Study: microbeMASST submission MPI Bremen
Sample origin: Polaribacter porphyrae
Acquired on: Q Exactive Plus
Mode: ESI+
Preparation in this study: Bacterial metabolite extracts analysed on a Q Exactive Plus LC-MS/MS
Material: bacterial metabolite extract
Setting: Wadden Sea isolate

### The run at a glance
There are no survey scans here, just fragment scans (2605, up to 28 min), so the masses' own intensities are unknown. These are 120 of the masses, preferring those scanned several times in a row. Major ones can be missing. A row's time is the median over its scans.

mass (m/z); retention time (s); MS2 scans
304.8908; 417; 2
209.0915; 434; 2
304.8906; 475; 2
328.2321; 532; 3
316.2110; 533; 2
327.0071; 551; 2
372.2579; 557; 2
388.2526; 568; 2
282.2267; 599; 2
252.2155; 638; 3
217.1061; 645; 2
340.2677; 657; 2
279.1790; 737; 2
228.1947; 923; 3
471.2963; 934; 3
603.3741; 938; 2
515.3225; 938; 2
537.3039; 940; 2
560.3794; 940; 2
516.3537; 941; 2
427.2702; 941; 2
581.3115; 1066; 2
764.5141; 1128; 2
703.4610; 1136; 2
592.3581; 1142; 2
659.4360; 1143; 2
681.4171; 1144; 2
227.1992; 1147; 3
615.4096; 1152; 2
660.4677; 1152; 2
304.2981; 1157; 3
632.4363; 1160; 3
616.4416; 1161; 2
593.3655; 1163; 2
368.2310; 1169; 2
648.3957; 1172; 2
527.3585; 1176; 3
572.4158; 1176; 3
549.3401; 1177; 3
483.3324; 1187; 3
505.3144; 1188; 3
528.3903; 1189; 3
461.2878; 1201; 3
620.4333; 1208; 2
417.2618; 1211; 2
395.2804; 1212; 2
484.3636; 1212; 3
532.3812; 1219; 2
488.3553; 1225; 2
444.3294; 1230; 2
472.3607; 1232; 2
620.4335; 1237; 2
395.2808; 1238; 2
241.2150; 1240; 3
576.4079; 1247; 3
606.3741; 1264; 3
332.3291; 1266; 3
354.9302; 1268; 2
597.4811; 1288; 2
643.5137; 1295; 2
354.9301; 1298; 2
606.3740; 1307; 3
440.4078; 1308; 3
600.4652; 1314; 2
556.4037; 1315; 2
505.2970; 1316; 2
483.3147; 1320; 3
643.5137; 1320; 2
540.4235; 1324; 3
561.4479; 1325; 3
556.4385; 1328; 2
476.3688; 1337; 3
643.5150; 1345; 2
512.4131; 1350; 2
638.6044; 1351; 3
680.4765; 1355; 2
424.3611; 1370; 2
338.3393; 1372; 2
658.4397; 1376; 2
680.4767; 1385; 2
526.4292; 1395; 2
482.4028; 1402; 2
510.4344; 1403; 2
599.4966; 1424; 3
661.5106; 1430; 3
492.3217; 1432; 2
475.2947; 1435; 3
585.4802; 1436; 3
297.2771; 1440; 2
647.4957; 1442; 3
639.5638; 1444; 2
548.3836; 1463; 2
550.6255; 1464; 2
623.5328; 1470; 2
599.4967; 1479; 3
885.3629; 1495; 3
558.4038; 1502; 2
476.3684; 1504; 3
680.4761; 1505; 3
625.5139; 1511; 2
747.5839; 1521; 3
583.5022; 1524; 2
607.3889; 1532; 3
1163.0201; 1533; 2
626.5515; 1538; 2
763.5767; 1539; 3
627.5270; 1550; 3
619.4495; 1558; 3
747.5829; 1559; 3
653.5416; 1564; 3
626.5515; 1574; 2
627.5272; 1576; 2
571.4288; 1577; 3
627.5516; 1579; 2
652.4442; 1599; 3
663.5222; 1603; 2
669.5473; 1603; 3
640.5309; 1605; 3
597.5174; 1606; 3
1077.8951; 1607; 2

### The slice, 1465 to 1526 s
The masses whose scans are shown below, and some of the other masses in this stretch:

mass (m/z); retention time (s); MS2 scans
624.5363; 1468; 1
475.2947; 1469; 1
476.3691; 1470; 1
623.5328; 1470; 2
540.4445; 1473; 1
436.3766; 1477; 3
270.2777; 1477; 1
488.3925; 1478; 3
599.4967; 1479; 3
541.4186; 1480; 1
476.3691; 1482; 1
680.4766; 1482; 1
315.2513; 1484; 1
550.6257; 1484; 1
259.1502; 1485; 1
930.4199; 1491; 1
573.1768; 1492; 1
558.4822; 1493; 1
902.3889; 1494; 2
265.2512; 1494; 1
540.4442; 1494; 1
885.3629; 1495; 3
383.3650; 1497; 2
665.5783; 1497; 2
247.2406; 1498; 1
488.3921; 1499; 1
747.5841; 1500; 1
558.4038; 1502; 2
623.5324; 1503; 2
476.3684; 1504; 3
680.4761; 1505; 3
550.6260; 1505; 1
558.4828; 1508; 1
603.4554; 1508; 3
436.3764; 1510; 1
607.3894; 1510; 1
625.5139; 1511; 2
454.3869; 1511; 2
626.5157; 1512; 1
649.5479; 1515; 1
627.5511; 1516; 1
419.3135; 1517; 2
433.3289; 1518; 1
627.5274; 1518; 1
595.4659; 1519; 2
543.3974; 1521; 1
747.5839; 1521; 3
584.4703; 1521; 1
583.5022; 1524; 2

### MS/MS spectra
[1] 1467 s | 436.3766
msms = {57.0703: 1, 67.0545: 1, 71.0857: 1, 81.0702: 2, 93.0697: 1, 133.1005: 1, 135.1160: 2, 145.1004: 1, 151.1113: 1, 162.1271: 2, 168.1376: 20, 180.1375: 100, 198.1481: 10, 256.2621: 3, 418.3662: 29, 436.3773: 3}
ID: Probably Cer 27:3;O2, C27H49NO3, as [M+H]+. Confidence 0.80.
Peaks:
m/z 436.3773 precursor
m/z 418.3662 C27H48NO2+ (loss of H2O)
m/z 198.1481 C11H20NO2+
m/z 180.1375 C11H18NO+
m/z 168.1376 C10H18NO+

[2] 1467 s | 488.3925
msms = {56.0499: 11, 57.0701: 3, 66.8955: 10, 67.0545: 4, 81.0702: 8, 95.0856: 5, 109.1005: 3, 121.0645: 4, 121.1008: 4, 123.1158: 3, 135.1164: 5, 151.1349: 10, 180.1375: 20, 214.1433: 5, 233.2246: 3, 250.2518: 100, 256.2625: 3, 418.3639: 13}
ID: Formula candidates: C27H54NO6+ 0.80. Under C27H54NO6+: fragment formulas: 250.2518 C17H32N+, 214.1433 C11H20NO3+, 180.1375 C11H18NO+, 135.1164 C10H15+, 121.1008 C9H13+, 95.0856 C7H11+, 81.0702 C6H9+.

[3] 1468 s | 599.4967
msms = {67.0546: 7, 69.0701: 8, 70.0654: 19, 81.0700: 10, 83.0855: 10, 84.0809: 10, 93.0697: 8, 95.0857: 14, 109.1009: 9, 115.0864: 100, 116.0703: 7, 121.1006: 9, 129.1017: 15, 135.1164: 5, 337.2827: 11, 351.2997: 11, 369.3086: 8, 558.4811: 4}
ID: C34H67N2O6+; most likely C34H66N2O6 as [M+H]+. No structure assigned. This scan alone may not settle the call. Confidence 0.83.
Peaks:
m/z 351.2997 C21H39N2O2+
m/z 135.1164 C10H15+
m/z 129.1017 C6H13N2O+
m/z 121.1006 C9H13+
m/z 116.0703 C5H10NO2+
m/z 115.0864 C5H11N2O+
m/z 109.1009 C8H13+
m/z 95.0857 C7H11+
m/z 93.0697 C7H9+
m/z 84.0809 C5H10N+
m/z 83.0855 C6H11+
m/z 81.0700 C6H9+
m/z 70.0654 C4H8N+
m/z 69.0701 C5H9+
m/z 67.0546 C5H7+

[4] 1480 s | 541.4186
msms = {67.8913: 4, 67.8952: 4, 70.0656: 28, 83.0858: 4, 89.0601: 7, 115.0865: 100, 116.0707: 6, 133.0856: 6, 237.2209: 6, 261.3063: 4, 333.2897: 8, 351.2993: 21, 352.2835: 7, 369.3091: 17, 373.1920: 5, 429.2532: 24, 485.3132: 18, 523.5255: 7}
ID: C30H57N2O6+; most likely C30H56N2O6 as [M+H]+. No structure assigned. Confidence 0.90. Likely class: Carboxylic acids and derivatives.
Peaks:
m/z 352.2835 C21H38NO3+ (loss of C9H19NO3)
m/z 351.2993 C21H39N2O2+ (loss of C9H18O4)
m/z 333.2897 C21H37N2O+
m/z 237.2209 C16H29O+
m/z 116.0707 C5H10NO2+
m/z 115.0865 C5H11N2O+
m/z 83.0858 C6H11+
m/z 70.0656 C4H8N+

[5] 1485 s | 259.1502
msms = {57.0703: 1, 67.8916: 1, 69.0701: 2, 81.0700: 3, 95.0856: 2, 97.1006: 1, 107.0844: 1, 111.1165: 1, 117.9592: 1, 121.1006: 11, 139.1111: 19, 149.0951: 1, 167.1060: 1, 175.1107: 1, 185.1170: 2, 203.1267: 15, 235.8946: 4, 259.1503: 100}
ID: Low-mass fragments fit 121.1006 C9H13+, 97.1006 C7H13+, 95.0856 C7H11+, 81.0700 C6H9+, 69.0701 C5H9+. Formula candidates: C11H24NaO5+ 0.21.

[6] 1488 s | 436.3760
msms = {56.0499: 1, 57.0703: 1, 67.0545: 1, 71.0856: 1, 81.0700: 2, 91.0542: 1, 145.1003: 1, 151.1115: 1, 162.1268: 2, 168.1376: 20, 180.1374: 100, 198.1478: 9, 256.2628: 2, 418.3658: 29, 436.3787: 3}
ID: Probably Cer 27:3;O2, C27H49NO3, as [M+H]+. Confidence 0.80.
Peaks:
m/z 436.3787 precursor
m/z 418.3658 C27H48NO2+ (loss of H2O)
m/z 198.1478 C11H20NO2+
m/z 180.1374 C11H18NO+
m/z 168.1376 C10H18NO+

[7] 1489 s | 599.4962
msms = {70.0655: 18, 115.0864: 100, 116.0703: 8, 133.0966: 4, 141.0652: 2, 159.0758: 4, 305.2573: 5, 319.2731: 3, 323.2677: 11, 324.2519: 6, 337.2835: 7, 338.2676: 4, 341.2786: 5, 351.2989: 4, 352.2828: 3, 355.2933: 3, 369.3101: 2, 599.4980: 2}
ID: C34H67N2O6+; most likely C34H66N2O6 as [M+H]+. No structure assigned. Confidence 0.99. Likely class: Carboxylic acids and derivatives.
Peaks:
m/z 599.4980 precursor
m/z 351.2989 C21H39N2O2+
m/z 341.2786 C19H37N2O3+
m/z 337.2835 C20H37N2O2+
m/z 324.2519 C19H34NO3+
m/z 323.2677 C19H35N2O2+
m/z 305.2573 C19H33N2O+
m/z 116.0703 C5H10NO2+
m/z 115.0864 C5H11N2O+
m/z 70.0655 C4H8N+

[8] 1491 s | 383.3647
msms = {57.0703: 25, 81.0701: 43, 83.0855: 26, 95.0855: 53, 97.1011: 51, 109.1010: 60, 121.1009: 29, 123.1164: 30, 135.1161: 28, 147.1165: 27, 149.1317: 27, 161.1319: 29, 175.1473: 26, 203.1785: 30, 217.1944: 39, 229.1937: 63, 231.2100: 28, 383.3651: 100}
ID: The ion is C28H47+. Confidence 0.97.
Peaks:
m/z 383.3651 precursor
m/z 231.2100 C17H27+ (loss of C11H20)
m/z 229.1937 C17H25+ (loss of C11H22)
m/z 217.1944 C16H25+ (loss of C12H22)
m/z 203.1785 C15H23+ (loss of C13H24)
m/z 175.1473 C13H19+
m/z 161.1319 C12H17+
m/z 149.1317 C11H17+
m/z 147.1165 C11H15+
m/z 135.1161 C10H15+
m/z 123.1164 C9H15+
m/z 121.1009 C9H13+
m/z 109.1010 C8H13+
m/z 97.1011 C7H13+
m/z 95.0855 C7H11+
m/z 83.0855 C6H11+
m/z 81.0701 C6H9+
m/z 57.0703 C4H9+

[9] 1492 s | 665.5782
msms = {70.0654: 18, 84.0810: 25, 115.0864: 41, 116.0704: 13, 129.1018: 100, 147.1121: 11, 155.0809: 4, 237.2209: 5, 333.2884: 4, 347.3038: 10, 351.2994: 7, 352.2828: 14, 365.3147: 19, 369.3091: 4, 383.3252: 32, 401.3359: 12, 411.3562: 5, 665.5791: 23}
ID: C40H77N2O5+; most likely C40H76N2O5 as [M+H]+. No structure assigned. Confidence 0.97.
Possible structures for C40H76N2O5 [M+H]+ (probability):
CCCCCCCCC=CCCCCCCCC(=O)OC(CCCCCCCC)CCCCCCCC(=O)NC(CCCN)C(=O)O 7%
CCCCCCCCCCCCCC(CC(=O)NC(CCCN)C(=O)O)OC(=O)CCCCCCCCCC1CC1CCCCCC 6%
CCCCCCCCC=CCCCCCCCC(=O)OC(CCCCCCCCCCCCCC)CC(=O)NC(CCCN)C(=O)O (in silico) 6%
something else 81%
Peaks:
m/z 665.5791 precursor
m/z 411.3562 C24H47N2O3+
m/z 401.3359 C22H45N2O4+
m/z 383.3252 C22H43N2O3+
m/z 365.3147 C22H41N2O2+
m/z 352.2828 C21H38NO3+
m/z 351.2994 C21H39N2O2+
m/z 347.3038 C22H39N2O+
m/z 237.2209 C16H29O+
m/z 155.0809 C7H11N2O2+
m/z 147.1121 C6H15N2O2+
m/z 129.1018 C6H13N2O+
m/z 116.0704 C5H10NO2+
m/z 115.0864 C5H11N2O+
m/z 84.0810 C5H10N+
m/z 70.0654 C4H8N+

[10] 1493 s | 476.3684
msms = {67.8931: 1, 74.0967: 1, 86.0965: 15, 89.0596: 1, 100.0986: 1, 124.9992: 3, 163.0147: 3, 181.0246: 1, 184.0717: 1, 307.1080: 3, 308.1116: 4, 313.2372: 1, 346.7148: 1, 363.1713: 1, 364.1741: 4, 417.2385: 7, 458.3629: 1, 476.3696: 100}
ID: Best ion formula, uncertain: C27H51NNaO4+. This ion alone may not settle the call.

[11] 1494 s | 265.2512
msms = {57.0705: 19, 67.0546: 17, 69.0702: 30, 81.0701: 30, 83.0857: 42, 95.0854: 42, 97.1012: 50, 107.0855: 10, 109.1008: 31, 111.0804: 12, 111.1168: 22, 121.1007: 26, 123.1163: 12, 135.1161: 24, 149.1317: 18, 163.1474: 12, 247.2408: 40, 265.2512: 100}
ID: FA 18:1, C18H34O2, [M+H-H2O]+ (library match).
Peaks:
m/z 265.2512 precursor
m/z 247.2408 C18H31+ (loss of H2O)
m/z 163.1474 C12H19+ (loss of C6H14O)
m/z 149.1317 C11H17+ (loss of C7H16O)
m/z 135.1161 C10H15+ (loss of C8H18O)
m/z 123.1163 C9H15+ (loss of C9H18O)
m/z 121.1007 C9H13+ (loss of C9H20O)
m/z 111.1168 C8H15+ (loss of C10H18O)
m/z 111.0804 C7H11O+ (loss of C11H22)
m/z 109.1008 C8H13+ (loss of C10H20O)
m/z 107.0855 C8H11+ (loss of C10H22O)
m/z 97.1012 C7H13+ (loss of C11H20O)
m/z 95.0854 C7H11+ (loss of C11H22O)
m/z 83.0857 C6H11+ (loss of C12H22O)
m/z 81.0701 C6H9+ (loss of C12H24O)
m/z 69.0702 C5H9+ (loss of C13H24O)
m/z 67.0546 C5H7+ (loss of C13H26O)
m/z 57.0705 C4H9+

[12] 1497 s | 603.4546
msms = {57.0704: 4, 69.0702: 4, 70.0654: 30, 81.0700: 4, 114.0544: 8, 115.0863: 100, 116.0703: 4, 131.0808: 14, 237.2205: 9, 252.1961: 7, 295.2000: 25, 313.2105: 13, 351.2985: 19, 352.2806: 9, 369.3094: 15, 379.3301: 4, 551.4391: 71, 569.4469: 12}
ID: Low-mass fragments fit 131.0808 C5H11N2O2+, 115.0863 C5H11N2O+, 114.0544 C5H8NO2+, 70.0654 C4H8N+.

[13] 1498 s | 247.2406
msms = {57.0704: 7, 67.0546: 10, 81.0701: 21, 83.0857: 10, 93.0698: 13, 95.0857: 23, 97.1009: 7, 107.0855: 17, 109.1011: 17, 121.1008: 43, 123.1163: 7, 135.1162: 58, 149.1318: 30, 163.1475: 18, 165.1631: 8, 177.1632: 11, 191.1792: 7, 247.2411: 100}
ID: Appears at about the same time as scan 11, and together they fit one molecule, C18H34O2, as [M+H-H2O]+ there and [M+H-2H2O]+ here. So this ion is probably C18H31+.
Peaks:
m/z 247.2411 precursor
m/z 191.1792 C14H23+ (loss of C4H8)
m/z 177.1632 C13H21+ (loss of C5H10)
m/z 165.1631 C12H21+ (loss of C6H10)
m/z 163.1475 C12H19+ (loss of C6H12)
m/z 149.1318 C11H17+ (loss of C7H14)
m/z 135.1162 C10H15+ (loss of C8H16)
m/z 123.1163 C9H15+ (loss of C9H16)
m/z 121.1008 C9H13+ (loss of C9H18)
m/z 109.1011 C8H13+ (loss of C10H18)
m/z 107.0855 C8H11+ (loss of C10H20)
m/z 97.1009 C7H13+ (loss of C11H18)
m/z 95.0857 C7H11+ (loss of C11H20)
m/z 93.0698 C7H9+ (loss of C11H22)
m/z 83.0857 C6H11+ (loss of C12H20)
m/z 81.0701 C6H9+ (loss of C12H22)
m/z 67.0546 C5H7+ (loss of C13H24)
m/z 57.0704 C4H9+ (loss of C14H22)

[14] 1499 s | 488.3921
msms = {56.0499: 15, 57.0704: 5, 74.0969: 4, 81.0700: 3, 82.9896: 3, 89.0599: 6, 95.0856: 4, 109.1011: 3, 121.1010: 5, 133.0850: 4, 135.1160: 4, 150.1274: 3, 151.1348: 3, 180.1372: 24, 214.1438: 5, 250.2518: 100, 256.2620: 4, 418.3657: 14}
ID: Formula candidates: C27H54NO6+ 0.73. Under C27H54NO6+: assigned product ions: 250.2518 C17H32N+, 214.1438 C11H20NO3+, 180.1372 C11H18NO+, 121.1010 C9H13+, 95.0856 C7H11+, 57.0704 C4H9+.

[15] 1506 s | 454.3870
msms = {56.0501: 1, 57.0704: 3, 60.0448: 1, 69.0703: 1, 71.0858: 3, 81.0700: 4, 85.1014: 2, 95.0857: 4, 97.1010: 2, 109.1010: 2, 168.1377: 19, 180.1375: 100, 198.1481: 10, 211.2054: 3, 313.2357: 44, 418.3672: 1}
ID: Best ion formula, uncertain: C27H52NO4+. Confidence 0.89.
Peaks:
m/z 313.2357 C18H33O4+ (loss of C9H19N)
m/z 198.1481 C11H20NO2+
m/z 180.1375 C11H18NO+
m/z 168.1377 C10H18NO+

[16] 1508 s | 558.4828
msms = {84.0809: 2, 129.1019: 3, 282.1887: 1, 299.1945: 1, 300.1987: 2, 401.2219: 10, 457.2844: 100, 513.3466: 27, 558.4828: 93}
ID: The ion is C34H65NNaO3+. This ion alone may not settle the call. Some main peaks are unassigned, so the spectrum may be mixed.

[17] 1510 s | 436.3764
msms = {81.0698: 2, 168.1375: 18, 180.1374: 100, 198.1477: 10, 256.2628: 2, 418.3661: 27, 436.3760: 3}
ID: Probably Cer 27:3;O2, C27H49NO3, as [M+H]+. Confidence 0.80.
Peaks:
m/z 436.3760 precursor
m/z 418.3661 C27H48NO2+ (loss of H2O)
m/z 198.1477 C11H20NO2+
m/z 180.1374 C11H18NO+
m/z 168.1375 C10H18NO+

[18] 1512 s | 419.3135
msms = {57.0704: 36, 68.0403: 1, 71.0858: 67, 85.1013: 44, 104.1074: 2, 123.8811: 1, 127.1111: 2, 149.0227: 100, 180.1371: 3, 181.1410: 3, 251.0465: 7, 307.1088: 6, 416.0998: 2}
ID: Formula candidates: C26H43O4+ 0.90. If right, neutral C26H42O4, [M+H]+. Under C26H43O4+: peaks explained: 149.0227 C8H5O3+, 85.1013 C6H13+, 71.0858 C5H11+, 57.0704 C4H9+.

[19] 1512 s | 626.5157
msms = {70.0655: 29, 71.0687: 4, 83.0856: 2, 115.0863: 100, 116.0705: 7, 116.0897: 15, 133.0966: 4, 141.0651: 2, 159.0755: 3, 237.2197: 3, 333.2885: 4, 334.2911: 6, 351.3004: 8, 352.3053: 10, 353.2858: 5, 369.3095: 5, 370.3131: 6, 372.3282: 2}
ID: C36H69N2O6+; most likely C36H68N2O6 as [M+H]+. No structure assigned. What was isolated is the M+1 isotope of that ion. Confidence 0.81.

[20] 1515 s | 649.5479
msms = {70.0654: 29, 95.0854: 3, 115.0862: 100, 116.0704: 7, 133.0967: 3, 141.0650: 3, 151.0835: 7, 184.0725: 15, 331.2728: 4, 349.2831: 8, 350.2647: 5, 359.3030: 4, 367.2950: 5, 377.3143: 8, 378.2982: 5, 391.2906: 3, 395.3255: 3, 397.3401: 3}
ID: [M+H]+ of C39H72N2O5; a weak lead is CCCCCCC=CCCCCCCCC(=O)OC(C=CCCCCCCCC)CCCCCCC(=O)NC(CCCN)C(=O)O or something close to it. Confidence 0.52.
Possible structures for C39H72N2O5 [M+H]+ (probability):
CCCCCCC=CCCCCCCCC(=O)OC(C=CCCCCCCCC)CCCCCCC(=O)NC(CCCN)C(=O)O 14%
something else 86%
Peaks:
m/z 378.2982 C23H40NO3+
m/z 377.3143 C23H41N2O2+
m/z 367.2950 C21H39N2O3+
m/z 349.2831 C21H37N2O2+
m/z 331.2728 C21H35N2O+
m/z 116.0704 C5H10NO2+
m/z 115.0862 C5H11N2O+
m/z 70.0654 C4H8N+

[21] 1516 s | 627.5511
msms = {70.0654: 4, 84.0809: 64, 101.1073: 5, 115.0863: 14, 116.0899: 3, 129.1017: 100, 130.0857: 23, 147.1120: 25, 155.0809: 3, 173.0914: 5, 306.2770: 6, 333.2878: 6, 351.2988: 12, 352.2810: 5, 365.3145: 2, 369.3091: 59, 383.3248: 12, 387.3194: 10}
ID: Low-mass fragments fit 147.1120 C6H15N2O2+, 130.0857 C6H12NO2+, 129.1017 C6H13N2O+, 115.0863 C5H11N2O+, 84.0809 C5H10N+.

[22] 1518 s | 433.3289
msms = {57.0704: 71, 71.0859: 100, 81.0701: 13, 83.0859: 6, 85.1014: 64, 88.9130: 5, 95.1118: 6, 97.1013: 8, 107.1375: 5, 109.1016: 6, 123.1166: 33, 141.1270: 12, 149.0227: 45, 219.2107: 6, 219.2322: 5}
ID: [M+H]+ of C27H44O4; a weak lead is CCCCCCCCCCOC(=O)c1ccccc1C(=O)OCCC(C)CC(C)(C)C or something close to it. Confidence 0.52.
Peaks:
m/z 219.2107 C16H27+
m/z 149.0227 C8H5O3+
m/z 141.1270 C9H17O+
m/z 123.1166 C9H15+
m/z 109.1016 C8H13+
m/z 97.1013 C7H13+
m/z 85.1014 C6H13+
m/z 83.0859 C6H11+
m/z 81.0701 C6H9+
m/z 71.0859 C5H11+
m/z 57.0704 C4H9+

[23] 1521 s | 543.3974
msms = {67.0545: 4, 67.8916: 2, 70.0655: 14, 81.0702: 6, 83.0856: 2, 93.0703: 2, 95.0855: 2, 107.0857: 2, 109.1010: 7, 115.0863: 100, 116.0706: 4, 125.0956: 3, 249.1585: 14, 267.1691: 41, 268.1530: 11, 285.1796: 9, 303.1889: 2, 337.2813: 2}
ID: The ion is C29H55N2O7+. Confidence 0.97.
Peaks:
m/z 285.1796 C14H25N2O4+
m/z 268.1530 C14H22NO4+
m/z 267.1691 C14H23N2O3+
m/z 249.1585 C14H21N2O2+
m/z 116.0706 C5H10NO2+
m/z 115.0863 C5H11N2O+
m/z 109.1010 C8H13+
m/z 81.0702 C6H9+
m/z 70.0655 C4H8N+

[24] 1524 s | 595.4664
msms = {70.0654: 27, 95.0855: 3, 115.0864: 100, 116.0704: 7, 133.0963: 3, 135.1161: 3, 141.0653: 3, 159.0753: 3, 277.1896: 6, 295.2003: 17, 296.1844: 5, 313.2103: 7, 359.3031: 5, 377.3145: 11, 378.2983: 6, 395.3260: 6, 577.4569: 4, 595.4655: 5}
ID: C34H63N2O6+; most likely C34H62N2O6 as [M+H]+. No structure assigned. Confidence 0.86.
Peaks:
m/z 595.4655 precursor
m/z 577.4569 C34H61N2O5+ (loss of H2O)
m/z 395.3260 C23H43N2O3+
m/z 378.2983 C23H40NO3+
m/z 377.3145 C23H41N2O2+
m/z 296.1844 C16H26NO4+
m/z 295.2003 C16H27N2O3+
m/z 277.1896 C16H25N2O2+
m/z 116.0704 C5H10NO2+
m/z 115.0864 C5H11N2O+
m/z 70.0654 C4H8N+

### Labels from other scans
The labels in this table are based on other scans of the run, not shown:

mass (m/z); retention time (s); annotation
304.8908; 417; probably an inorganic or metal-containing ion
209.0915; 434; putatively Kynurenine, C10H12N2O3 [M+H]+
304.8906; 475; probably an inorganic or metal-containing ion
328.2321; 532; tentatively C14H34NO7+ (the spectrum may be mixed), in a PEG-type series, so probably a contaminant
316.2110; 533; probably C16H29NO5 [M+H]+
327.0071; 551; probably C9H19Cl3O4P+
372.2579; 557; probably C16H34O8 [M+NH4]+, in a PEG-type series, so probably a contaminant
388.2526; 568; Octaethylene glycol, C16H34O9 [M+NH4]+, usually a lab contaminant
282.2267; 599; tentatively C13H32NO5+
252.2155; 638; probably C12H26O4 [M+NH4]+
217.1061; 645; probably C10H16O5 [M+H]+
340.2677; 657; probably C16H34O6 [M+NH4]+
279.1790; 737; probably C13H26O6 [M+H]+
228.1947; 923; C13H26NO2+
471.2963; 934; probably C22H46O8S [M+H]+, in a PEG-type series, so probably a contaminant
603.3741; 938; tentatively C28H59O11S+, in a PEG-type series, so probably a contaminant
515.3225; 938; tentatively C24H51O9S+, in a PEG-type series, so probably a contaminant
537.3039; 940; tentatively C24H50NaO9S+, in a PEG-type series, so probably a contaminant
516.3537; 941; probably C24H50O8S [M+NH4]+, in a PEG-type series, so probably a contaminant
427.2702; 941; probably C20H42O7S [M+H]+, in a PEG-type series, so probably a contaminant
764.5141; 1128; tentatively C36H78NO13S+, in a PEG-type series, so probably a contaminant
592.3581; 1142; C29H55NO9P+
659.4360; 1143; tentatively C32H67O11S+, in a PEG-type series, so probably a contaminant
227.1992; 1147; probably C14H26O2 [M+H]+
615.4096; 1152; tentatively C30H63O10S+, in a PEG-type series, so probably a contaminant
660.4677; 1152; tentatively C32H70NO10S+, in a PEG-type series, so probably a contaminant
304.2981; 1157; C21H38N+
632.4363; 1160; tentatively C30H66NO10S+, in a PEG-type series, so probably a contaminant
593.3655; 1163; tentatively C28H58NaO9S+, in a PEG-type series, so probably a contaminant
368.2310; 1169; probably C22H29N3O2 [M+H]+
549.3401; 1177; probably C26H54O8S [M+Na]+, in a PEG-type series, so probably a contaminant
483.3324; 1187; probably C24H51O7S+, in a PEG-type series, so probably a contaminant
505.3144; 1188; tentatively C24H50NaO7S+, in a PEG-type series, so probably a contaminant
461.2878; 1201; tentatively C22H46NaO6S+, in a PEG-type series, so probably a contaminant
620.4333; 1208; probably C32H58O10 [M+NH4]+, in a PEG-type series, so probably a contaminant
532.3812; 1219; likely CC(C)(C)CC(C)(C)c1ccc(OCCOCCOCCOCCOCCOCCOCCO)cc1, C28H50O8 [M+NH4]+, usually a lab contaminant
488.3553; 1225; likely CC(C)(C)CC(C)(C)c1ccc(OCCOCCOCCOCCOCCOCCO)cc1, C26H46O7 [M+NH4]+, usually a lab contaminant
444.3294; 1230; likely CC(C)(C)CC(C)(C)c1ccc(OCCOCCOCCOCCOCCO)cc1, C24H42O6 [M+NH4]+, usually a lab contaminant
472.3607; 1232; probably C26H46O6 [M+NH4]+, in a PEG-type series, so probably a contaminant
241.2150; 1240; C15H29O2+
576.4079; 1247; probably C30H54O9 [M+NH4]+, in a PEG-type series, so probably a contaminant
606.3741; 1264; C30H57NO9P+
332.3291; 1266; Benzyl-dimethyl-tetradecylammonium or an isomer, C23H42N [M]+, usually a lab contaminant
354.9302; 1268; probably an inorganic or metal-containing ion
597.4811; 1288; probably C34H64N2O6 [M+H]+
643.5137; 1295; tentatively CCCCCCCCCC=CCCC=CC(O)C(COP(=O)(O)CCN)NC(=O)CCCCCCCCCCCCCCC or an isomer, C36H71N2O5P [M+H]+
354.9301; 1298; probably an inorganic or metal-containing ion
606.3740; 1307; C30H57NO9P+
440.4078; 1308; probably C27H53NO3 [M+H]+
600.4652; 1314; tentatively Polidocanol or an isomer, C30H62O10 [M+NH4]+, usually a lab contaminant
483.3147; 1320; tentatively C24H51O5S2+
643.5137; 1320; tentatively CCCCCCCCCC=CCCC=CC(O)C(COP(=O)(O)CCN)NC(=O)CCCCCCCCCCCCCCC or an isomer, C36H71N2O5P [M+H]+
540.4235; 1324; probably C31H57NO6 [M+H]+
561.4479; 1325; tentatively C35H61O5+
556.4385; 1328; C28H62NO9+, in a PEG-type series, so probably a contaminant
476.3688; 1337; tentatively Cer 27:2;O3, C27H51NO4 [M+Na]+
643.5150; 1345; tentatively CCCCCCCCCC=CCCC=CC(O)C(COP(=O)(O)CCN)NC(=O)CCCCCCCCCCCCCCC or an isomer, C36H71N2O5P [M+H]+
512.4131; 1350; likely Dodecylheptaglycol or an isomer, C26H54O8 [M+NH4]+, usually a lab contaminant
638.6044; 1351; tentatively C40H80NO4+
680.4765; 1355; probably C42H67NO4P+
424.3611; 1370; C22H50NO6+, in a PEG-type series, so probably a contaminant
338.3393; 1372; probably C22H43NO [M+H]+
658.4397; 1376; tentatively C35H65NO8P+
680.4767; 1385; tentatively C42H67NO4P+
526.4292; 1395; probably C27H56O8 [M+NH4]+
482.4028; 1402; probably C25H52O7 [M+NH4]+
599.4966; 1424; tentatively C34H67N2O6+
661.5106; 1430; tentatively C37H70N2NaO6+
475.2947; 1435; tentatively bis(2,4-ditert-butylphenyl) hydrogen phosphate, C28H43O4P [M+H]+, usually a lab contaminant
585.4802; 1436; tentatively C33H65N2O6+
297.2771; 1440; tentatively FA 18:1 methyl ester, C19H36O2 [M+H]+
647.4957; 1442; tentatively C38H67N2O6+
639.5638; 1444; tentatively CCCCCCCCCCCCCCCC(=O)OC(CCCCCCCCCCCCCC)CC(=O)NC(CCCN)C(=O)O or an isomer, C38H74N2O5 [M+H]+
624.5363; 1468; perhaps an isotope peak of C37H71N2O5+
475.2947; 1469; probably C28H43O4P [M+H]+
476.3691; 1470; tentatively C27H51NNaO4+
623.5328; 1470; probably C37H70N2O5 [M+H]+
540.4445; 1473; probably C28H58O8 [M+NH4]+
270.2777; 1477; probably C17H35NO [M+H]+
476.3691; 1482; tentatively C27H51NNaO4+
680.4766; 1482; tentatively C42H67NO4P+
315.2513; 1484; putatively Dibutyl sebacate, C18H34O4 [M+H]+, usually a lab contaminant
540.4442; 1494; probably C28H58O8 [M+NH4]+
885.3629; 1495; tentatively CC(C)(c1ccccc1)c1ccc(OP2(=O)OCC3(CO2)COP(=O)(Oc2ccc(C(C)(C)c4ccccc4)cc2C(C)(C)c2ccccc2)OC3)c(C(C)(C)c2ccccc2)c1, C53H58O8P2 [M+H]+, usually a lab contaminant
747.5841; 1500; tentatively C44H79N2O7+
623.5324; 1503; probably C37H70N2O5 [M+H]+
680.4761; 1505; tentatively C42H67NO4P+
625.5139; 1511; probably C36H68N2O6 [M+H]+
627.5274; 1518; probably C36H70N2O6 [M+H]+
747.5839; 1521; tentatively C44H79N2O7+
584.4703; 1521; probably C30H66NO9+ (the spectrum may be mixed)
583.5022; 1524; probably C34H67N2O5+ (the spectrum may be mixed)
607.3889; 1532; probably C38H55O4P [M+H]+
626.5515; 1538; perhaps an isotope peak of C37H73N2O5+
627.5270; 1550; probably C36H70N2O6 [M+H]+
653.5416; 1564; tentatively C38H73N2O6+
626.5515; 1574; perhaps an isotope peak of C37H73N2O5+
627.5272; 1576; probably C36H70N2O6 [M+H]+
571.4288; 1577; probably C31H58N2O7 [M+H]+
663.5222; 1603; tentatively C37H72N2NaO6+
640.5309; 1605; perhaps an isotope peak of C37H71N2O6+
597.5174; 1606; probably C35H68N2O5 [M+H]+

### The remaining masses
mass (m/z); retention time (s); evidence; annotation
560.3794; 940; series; probably a PEG-type polymer or detergent, one of a series with steps of C2H4O
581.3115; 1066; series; probably a PEG-type polymer or detergent, one of a series with steps of C2H4O
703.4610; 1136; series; probably a PEG-type polymer or detergent, one of a series with steps of C2H4O
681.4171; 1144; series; probably a PEG-type polymer or detergent, one of a series with steps of C2H4O
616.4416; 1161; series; probably a PEG-type polymer or detergent, one of a series with steps of C2H4O
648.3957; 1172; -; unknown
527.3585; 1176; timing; probably [M+H]+ of the molecule that gives 549.3401 (C26H54O8S), in a PEG-type series, so probably a contaminant
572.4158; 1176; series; probably a PEG-type polymer or detergent, one of a series with steps of C2H4O
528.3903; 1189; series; probably a PEG-type polymer or detergent, one of a series with steps of C2H4O
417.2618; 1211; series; probably a PEG-type polymer or detergent, one of a series with steps of C2H4O
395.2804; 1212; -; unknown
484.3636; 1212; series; probably a PEG-type polymer or detergent, one of a series with steps of C2H4O
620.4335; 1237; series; probably a PEG-type polymer or detergent, one of a series with steps of C2H4O
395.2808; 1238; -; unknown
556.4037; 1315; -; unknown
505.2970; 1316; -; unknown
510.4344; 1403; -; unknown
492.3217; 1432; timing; probably [M+NH4]+ of the molecule that gives 475.2947 (C28H43O4P), usually a lab contaminant
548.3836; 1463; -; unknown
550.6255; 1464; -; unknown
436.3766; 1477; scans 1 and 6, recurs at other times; likely Cer 27:3;O2, C27H49NO3 [M+H]+ (perhaps background, or a peak's tail)
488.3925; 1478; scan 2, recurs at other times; unknown (perhaps background, or a peak's tail)
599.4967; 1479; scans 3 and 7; probably C34H66N2O6 [M+H]+
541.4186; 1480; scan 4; probably C30H56N2O6 [M+H]+
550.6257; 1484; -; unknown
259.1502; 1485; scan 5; unknown
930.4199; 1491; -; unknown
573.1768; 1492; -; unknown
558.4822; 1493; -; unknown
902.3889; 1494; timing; probably [M+NH4]+ of the molecule that gives 885.3629 (C53H58O8P2), usually a lab contaminant
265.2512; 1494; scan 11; putatively FA 18:1, C18H34O2 [M+H-H2O]+
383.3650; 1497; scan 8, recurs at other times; C28H47+ (perhaps background, or a peak's tail)
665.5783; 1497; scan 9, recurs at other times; probably C40H76N2O5 [M+H]+ (perhaps background, or a peak's tail)
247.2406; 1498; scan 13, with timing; probably [M+H-2H2O]+ of the molecule that gives 265.2512 (putatively FA 18:1)
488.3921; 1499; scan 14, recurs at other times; unknown (perhaps background, or a peak's tail)
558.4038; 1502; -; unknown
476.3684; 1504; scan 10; tentatively C27H51NNaO4+
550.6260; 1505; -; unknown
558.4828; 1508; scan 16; probably C34H65NNaO3+ (the spectrum may be mixed)
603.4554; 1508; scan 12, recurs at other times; unknown (perhaps background, or a peak's tail)
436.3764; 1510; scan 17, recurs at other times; likely Cer 27:3;O2, C27H49NO3 [M+H]+ (perhaps background, or a peak's tail)
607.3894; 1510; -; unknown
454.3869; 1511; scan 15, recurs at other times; tentatively C27H52NO4+ (perhaps background, or a peak's tail)
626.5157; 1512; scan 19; perhaps an isotope peak of C36H69N2O6+
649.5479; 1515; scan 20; tentatively CCCCCCC=CCCCCCCCC(=O)OC(C=CCCCCCCCC)CCCCCCC(=O)NC(CCCN)C(=O)O or an isomer, C39H72N2O5 [M+H]+
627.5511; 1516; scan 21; unknown
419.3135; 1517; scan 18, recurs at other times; unknown (perhaps background, or a peak's tail)
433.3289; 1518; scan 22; tentatively CCCCCCCCCCOC(=O)c1ccccc1C(=O)OCCC(C)CC(C)(C)C or an isomer, C27H44O4 [M+H]+, usually a lab contaminant
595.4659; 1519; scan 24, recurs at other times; probably C34H62N2O6 [M+H]+ (perhaps background, or a peak's tail)
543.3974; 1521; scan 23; C29H55N2O7+
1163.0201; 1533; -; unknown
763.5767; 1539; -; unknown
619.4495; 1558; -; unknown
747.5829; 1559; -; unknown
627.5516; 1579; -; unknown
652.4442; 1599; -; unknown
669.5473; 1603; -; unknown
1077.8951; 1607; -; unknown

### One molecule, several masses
- At 1177 s, 2 masses probably come from one molecule, C26H54O8S, in a PEG-type series, so probably a contaminant: 549.3401 [M+Na]+ and 527.3585 [M+H]+.
- At 1435 s, 2 masses probably come from one molecule, tentatively bis(2,4-ditert-butylphenyl) hydrogen phosphate (C28H43O4P), usually a lab contaminant: 475.2947 [M+H]+ and 492.3217 [M+NH4]+.
- At 1494 s, 2 masses probably come from one molecule, putatively FA 18:1 (C18H34O2): 265.2512 [M+H-H2O]+ and 247.2406 [M+H-2H2O]+.
- At 1495 s, 2 masses probably come from one molecule, tentatively CC(C)(c1ccccc1)c1ccc(OP2(=O)OCC3(CO2)COP(=O)(Oc2ccc(C(C)(C)c4ccccc4)cc2C(C)(C)c2ccccc2)OC3)c(C(C)(C)c2ccccc2)c1 (C53H58O8P2), usually a lab contaminant: 885.3629 [M+H]+ and 902.3889 [M+NH4]+.